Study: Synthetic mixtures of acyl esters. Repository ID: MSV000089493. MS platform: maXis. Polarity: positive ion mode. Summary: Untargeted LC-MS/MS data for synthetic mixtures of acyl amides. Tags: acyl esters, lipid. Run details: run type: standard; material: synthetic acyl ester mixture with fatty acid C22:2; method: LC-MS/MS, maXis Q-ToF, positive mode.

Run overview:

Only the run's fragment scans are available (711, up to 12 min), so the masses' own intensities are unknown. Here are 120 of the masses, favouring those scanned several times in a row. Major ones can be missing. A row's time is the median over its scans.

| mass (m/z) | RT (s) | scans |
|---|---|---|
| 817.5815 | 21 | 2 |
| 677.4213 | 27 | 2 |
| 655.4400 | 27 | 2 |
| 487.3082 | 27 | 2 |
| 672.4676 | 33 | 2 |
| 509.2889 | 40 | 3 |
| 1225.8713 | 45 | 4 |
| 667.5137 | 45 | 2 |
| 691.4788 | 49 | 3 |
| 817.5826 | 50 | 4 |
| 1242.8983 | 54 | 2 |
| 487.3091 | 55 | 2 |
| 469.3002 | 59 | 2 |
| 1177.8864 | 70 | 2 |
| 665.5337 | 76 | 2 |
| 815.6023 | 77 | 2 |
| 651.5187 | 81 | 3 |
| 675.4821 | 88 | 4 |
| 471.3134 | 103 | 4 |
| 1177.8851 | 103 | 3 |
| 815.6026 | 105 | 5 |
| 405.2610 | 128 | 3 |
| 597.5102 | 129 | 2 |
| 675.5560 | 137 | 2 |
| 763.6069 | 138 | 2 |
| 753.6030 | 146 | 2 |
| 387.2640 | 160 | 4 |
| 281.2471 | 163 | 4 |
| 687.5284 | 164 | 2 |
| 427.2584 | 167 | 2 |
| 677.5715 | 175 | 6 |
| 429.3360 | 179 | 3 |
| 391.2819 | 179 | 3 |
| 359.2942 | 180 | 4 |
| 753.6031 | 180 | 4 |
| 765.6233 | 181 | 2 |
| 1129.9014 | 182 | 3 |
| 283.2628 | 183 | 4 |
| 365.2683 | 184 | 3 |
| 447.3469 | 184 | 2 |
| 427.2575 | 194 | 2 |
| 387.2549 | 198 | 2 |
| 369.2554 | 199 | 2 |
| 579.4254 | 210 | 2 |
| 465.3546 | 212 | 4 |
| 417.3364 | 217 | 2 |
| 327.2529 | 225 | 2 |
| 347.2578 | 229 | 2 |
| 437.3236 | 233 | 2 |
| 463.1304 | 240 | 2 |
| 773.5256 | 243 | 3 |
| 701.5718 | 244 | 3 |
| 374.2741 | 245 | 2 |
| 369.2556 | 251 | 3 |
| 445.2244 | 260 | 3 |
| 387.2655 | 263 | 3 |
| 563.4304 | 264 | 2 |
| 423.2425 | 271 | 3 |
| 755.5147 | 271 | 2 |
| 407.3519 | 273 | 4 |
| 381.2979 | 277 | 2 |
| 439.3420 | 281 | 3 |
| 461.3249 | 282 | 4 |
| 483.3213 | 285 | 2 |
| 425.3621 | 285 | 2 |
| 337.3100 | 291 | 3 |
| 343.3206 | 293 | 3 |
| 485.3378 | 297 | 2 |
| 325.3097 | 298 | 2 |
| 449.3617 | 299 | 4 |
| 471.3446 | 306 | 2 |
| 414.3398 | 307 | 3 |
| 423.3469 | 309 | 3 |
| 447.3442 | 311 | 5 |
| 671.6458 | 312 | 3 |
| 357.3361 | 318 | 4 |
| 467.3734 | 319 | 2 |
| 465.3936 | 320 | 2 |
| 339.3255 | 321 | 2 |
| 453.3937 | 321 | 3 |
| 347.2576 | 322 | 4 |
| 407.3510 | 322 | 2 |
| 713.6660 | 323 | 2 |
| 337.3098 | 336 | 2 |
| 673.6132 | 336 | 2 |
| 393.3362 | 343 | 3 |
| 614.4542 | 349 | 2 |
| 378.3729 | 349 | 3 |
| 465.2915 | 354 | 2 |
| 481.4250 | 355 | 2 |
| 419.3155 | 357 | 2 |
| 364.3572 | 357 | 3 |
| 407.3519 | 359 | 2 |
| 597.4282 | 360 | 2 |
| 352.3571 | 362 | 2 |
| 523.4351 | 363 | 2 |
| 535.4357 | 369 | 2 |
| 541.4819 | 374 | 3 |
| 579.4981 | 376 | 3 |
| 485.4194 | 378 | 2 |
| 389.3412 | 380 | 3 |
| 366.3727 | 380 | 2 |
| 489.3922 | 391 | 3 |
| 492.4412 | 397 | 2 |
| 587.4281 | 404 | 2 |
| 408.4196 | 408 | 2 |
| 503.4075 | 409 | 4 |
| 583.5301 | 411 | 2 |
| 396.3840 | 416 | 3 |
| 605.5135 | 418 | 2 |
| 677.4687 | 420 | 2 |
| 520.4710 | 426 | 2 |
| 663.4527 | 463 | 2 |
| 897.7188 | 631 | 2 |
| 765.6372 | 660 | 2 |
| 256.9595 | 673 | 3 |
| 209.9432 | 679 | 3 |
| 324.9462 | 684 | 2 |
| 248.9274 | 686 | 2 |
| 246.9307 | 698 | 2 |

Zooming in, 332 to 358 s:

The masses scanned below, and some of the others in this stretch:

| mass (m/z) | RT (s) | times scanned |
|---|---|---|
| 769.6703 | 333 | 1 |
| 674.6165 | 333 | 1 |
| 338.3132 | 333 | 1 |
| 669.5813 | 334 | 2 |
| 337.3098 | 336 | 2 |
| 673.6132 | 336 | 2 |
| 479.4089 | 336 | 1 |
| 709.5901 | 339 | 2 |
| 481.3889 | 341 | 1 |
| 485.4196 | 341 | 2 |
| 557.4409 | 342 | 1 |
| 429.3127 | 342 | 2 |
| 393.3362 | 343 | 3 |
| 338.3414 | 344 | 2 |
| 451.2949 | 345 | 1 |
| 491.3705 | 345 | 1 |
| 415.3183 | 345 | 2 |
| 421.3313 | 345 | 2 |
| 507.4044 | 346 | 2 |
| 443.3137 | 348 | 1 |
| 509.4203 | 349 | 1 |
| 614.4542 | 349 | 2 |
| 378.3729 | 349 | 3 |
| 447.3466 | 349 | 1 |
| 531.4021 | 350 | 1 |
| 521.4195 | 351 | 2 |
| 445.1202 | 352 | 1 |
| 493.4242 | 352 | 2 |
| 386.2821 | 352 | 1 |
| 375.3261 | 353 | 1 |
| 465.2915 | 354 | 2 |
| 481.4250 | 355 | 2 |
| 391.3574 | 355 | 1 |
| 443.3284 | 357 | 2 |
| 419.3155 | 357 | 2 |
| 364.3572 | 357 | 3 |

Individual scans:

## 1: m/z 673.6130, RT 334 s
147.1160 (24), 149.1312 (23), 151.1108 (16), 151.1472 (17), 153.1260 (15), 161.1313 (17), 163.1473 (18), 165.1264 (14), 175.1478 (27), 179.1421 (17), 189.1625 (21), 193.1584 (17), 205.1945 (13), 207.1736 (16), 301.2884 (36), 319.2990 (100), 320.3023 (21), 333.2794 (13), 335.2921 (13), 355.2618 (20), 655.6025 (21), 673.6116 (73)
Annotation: Tentative composition C44H81O4+. (p = 0.85). Class: Fatty Acyls.
Peak formulas, by exact mass: 673.6116 C44H81O4+ (precursor); 655.6025 C44H79O3+ loss of H2O; 355.2618 C24H35O2+; 319.2990 C22H39O+; 301.2884 C22H37+; 207.1736 C14H23O+; 205.1945 C15H25+; 193.1584 C13H21O+; 189.1625 C14H21+; 179.1421 C12H19O+; 165.1264 C11H17O+; 151.1472 C11H19+

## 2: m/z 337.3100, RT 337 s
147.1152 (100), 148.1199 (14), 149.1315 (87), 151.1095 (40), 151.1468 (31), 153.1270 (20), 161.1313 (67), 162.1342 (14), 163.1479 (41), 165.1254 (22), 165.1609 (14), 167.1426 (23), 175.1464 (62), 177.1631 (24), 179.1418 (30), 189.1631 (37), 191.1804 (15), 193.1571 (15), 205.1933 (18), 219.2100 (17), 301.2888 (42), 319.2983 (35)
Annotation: The ion is C22H41O2+.

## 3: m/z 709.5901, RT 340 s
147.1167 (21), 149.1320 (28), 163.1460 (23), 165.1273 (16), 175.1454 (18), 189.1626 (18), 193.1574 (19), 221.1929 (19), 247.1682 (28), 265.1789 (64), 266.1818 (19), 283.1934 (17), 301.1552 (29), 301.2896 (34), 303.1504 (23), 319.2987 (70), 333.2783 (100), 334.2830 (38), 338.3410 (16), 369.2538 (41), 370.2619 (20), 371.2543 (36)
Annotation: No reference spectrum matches. No confident formula. Fragments with one fitting formula: 165.1273 C11H17O+.

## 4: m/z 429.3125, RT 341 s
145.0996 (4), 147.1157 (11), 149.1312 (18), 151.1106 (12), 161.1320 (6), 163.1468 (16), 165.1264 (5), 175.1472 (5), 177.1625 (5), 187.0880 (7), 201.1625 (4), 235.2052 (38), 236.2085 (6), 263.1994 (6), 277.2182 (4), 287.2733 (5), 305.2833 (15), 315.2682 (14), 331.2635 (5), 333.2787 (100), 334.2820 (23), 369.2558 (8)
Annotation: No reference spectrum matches. Formula candidates: C24H46O4P+ 0.11.

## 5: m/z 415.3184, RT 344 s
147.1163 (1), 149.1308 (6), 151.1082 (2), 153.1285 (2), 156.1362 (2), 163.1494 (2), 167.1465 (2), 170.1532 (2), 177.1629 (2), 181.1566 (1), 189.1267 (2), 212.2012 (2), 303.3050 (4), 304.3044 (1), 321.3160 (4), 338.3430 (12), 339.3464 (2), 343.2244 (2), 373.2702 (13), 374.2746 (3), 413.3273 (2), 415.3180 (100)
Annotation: Likely formula C25H44O3 ([M+Na]+, ion C25H44NaO3+). Another ion of the same compound would help confirm this. (p = 0.71).
Peak formulas, by exact mass: 415.3180 C25H44NaO3+ (precursor); 373.2702 C22H38NaO3+ loss of C3H6; 343.2244 C20H32NaO3+ loss of C5H12; 321.3160 C22H41O+ loss of C3H3NaO2; 303.3050 C22H39+; 189.1267 C13H17O+; 181.1566 C10H22NaO+

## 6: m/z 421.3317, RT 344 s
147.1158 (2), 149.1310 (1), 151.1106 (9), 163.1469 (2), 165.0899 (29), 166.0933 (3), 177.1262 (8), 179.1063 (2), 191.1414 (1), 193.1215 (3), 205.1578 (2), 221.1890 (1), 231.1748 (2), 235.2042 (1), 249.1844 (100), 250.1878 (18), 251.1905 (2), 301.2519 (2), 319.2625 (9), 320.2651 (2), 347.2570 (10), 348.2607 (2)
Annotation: Likely formula C26H44O4 ([M+H]+, ion C26H45O4+). (p = 0.76).
Possible structures for C26H44O4 [M+H]+ (probability): Obeticholic acid, CCC1C(O)C2C3CCC(C(C)CCC(=O)O)C3(C)CCC2C2(C)CCC(O)CC12: 14%; CC(C)CCC1=C(O)C(CCC(C)C)(CCC(C)C)C(=O)C(C(=O)CC(C)C)=C1O: 4%; not listed: 82%
Peak formulas, by exact mass: 347.2570 C22H35O3+ loss of C4H10O; 319.2625 C21H35O2+; 249.1844 C16H25O2+; 177.1262 C12H17O+; 165.0899 C10H13O2+

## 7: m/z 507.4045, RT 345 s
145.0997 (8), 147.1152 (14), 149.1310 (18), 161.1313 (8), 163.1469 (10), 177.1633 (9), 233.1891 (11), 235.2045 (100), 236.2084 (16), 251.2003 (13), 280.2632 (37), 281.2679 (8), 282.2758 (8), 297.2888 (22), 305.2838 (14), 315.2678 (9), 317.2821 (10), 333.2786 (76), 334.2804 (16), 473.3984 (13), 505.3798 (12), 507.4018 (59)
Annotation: The ion is C31H55O5+. (p = 0.97).
Peak formulas, by exact mass: 507.4018 C31H55O5+ (precursor); 317.2821 C22H37O+; 315.2678 C22H35O+; 305.2838 C21H37O+; 251.2003 C16H27O2+; 235.2045 C16H27O+; 233.1891 C16H25O+

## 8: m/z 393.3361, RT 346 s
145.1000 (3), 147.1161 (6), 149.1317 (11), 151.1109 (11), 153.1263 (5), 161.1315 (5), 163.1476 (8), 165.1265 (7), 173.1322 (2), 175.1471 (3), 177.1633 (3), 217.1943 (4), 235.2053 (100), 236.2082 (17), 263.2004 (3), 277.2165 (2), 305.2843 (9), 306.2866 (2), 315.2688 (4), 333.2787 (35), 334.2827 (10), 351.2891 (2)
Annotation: Appears at about the same time as scan 5, and the two masses fit one molecule, C25H44O3, as [M+Na]+ there and [M+H]+ here. The ion is then C25H45O3+.
Peak formulas, by exact mass: 305.2843 C21H37O+ loss of C4H8O2; 235.2053 C16H27O+; 165.1265 C11H17O+

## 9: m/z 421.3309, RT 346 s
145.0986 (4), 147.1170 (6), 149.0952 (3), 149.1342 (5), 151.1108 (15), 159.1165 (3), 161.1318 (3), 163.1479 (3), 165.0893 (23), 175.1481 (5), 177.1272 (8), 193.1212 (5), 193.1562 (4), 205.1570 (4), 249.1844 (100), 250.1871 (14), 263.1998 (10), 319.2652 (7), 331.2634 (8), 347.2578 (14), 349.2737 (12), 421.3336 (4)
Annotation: Likely formula C26H44O4 ([M+H]+, ion C26H45O4+). (p = 0.76).
Possible structures for C26H44O4 [M+H]+ (probability): Obeticholic acid, CCC1C(O)C2C3CCC(C(C)CCC(=O)O)C3(C)CCC2C2(C)CCC(O)CC12: 14%; CC(C)CCC1=C(O)C(CCC(C)C)(CCC(C)C)C(=O)C(C(=O)CC(C)C)=C1O: 4%; not listed: 82%
Peak formulas, by exact mass: 421.3336 C26H45O4+ (precursor); 349.2737 C22H37O3+ loss of C4H8O; 347.2578 C22H35O3+ loss of C4H10O; 331.2634 C22H35O2+ loss of C4H10O2; 263.1998 C17H27O2+; 249.1844 C16H25O2+; 193.1212 C12H17O2+; 177.1272 C12H17O+

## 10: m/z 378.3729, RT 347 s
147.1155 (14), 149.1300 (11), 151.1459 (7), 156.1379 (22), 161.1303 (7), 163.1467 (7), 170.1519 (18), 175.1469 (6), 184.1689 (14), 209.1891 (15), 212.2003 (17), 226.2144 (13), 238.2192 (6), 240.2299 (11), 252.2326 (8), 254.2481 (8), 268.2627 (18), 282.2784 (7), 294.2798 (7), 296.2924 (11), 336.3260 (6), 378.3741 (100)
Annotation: Tentative composition C25H48NO+. This scan alone may not settle the call.

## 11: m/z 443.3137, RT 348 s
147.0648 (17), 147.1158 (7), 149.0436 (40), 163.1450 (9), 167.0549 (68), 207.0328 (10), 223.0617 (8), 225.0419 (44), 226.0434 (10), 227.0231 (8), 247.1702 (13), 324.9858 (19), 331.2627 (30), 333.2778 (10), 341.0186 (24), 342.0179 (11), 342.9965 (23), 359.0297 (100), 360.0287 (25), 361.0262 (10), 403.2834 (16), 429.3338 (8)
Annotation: Appears at about the same time as scan 6, and together they fit one molecule, C26H44O4, as [M+H]+ there and [M+Na]+ here. The ion is then C26H44NaO4+.

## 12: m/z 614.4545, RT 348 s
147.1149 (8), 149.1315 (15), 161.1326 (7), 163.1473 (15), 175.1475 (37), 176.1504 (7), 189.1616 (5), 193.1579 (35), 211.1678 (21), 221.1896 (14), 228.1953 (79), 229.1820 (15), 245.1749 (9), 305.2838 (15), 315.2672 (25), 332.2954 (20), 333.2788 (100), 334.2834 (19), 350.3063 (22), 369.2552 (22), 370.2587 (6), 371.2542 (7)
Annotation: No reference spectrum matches. No confident formula.

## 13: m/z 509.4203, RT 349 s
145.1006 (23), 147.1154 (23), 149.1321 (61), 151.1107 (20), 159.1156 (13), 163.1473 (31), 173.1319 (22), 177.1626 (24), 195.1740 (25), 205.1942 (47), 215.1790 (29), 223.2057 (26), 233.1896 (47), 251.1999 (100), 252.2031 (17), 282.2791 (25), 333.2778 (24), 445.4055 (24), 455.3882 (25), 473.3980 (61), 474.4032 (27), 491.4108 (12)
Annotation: Likely formula C31H56O5 ([M+H]+, ion C31H57O5+). (p = 0.75).
Peak formulas, by exact mass: 491.4108 C31H55O4+ loss of H2O; 473.3980 C31H53O3+ loss of 2 H2O; 455.3882 C31H51O2+ loss of 3 H2O; 251.1999 C16H27O2+; 233.1896 C16H25O+; 223.2057 C15H27O+; 215.1790 C16H23+; 205.1942 C15H25+; 195.1740 C13H23O+; 173.1319 C13H17+; 159.1156 C12H15+

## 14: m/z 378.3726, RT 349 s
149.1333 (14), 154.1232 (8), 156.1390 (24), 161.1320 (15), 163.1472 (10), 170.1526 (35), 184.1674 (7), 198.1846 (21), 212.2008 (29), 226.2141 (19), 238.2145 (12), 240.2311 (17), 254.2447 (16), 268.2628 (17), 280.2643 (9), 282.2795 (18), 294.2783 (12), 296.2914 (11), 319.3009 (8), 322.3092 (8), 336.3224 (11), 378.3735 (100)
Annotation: The ion is C25H48NO+.

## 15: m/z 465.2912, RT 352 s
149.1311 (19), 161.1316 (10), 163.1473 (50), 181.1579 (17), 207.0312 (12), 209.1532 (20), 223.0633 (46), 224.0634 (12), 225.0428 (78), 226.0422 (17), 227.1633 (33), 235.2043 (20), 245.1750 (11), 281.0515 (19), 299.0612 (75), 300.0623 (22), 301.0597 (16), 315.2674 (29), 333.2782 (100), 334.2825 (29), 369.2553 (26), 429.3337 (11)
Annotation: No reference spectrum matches. No confident formula.

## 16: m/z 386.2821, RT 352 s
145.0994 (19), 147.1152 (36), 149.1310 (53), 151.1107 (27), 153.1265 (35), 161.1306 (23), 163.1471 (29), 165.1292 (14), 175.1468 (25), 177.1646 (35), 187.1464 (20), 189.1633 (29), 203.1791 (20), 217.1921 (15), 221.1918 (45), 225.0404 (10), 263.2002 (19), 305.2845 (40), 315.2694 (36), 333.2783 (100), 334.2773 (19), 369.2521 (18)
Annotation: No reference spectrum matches. No confident formula.

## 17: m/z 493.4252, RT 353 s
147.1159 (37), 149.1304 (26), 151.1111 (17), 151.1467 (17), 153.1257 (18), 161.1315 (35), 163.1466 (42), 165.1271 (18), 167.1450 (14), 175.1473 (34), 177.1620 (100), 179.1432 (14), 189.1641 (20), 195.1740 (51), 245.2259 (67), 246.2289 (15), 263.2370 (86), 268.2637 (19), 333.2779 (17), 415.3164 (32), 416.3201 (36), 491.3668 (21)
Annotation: Lipid *OC(CCCCCC)CC(=O)O with * = one 22:2 acyl chain (C31H56O4, [M+H]+), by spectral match.
Peak formulas, by exact mass: 263.2370 C18H31O+; 245.2259 C18H29+; 195.1740 C13H23O+; 189.1641 C14H21+; 179.1432 C12H19O+; 165.1271 C11H17O+

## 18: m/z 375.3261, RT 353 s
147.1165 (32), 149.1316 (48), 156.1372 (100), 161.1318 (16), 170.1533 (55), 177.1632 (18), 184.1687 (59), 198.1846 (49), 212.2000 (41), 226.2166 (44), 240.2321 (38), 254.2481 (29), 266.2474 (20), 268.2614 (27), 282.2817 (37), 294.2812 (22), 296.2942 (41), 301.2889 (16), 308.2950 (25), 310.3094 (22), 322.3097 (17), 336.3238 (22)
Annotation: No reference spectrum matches. No confident formula.

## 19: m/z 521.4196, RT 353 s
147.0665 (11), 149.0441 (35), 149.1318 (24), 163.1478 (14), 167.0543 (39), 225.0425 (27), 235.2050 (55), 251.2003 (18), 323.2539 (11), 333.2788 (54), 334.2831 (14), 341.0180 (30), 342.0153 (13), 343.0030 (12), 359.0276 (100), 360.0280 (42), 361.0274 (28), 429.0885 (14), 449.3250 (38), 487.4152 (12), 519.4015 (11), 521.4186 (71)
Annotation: The ion is C32H57O5+. This scan alone may not settle the call.

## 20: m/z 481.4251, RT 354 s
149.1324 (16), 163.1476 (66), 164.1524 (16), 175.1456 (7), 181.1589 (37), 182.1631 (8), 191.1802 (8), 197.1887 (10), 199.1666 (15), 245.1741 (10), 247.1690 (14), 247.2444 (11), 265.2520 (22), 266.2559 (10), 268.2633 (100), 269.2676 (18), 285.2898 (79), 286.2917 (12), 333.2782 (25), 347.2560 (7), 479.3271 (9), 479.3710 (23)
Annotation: The ion is C30H57O4+. This scan alone may not settle the call.

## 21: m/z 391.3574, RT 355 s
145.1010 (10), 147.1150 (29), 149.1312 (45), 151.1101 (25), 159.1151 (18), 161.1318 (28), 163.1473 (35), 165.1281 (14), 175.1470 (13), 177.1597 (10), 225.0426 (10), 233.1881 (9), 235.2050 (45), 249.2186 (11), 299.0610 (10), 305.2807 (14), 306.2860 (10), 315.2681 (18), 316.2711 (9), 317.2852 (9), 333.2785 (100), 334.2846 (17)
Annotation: Tentative composition C26H47O2+. (p = 0.83).
Possible structures for C26H46O2 [M+H]+ (probability): [(Z)-dec-2-enyl] (12E,14Z)-hexadeca-12,14-dienoate, CC=CC=CCCCCCCCCCCC(=O)OCC=CCCCCCCC: 14%; (2-methyl-5-prop-1-en-2-ylcyclohex-2-en-1-yl) hexadecanoate, C=C(C)C1CC=C(C)C(OC(=O)CCCCCCCCCCCCCCC)C1: 8%; not listed: 78%
Peak formulas, by exact mass: 235.2050 C16H27O+; 165.1281 C11H17O+

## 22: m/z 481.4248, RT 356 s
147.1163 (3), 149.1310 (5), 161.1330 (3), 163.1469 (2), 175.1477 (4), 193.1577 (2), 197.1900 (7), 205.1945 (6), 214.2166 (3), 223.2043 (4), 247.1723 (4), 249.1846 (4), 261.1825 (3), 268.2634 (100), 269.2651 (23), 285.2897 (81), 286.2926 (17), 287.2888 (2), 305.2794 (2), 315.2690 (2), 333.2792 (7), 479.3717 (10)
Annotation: The ion is C30H57O4+. This scan alone may not settle the call. Some main peaks are unassigned, so the spectrum may be mixed.

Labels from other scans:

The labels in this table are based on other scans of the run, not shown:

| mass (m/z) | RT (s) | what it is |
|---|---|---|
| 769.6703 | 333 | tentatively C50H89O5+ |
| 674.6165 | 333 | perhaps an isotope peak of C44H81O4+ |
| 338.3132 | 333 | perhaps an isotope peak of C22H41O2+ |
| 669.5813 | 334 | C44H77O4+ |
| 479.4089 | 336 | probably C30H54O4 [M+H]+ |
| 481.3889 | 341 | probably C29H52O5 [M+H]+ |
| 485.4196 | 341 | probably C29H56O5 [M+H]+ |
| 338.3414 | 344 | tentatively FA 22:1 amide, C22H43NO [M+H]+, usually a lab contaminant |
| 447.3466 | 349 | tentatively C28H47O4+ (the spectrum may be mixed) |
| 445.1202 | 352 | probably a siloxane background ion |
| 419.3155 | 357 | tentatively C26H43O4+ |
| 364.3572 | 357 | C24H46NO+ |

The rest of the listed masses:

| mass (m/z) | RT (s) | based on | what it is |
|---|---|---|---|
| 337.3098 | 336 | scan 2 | probably C22H41O2+ |
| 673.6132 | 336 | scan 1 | tentatively C44H81O4+ |
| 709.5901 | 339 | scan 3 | unknown |
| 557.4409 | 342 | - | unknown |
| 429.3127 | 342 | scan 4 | unknown |
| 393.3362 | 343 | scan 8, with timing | probably [M+H]+ of the molecule that gives 415.3183 (C25H44O3) |
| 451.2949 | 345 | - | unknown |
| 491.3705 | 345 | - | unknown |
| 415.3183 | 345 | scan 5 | probably C25H44O3 [M+Na]+ |
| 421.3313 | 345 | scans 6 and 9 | probably C26H44O4 [M+H]+ |
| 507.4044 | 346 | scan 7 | C31H55O5+ |
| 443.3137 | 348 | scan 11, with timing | probably [M+Na]+ of the molecule that gives 421.3313 (C26H44O4) |
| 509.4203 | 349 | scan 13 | probably C31H56O5 [M+H]+ |
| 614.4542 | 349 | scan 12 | unknown |
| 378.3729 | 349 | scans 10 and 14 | tentatively C25H48NO+ |
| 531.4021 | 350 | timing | probably [M+Na]+ of the molecule that gives 509.4203 (C31H56O5) |
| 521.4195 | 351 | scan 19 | probably C32H57O5+ |
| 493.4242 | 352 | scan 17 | probably C31H56O4 [M+H]+ |
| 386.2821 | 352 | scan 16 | unknown |
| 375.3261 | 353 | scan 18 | unknown |
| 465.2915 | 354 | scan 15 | unknown |
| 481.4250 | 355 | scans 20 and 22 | probably C30H57O4+ |
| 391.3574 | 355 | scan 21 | tentatively C26H47O2+ |
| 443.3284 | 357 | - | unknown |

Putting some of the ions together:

- At 345 s, 2 masses probably come from one molecule, C25H44O3: 415.3183 [M+Na]+ and 393.3362 [M+H]+.
- At 345 s, 2 masses probably come from one molecule, C26H44O4: 421.3313 [M+H]+ and 443.3137 [M+Na]+.
- At 349 s, 2 masses probably come from one molecule, C31H56O5: 509.4203 [M+H]+ and 531.4021 [M+Na]+.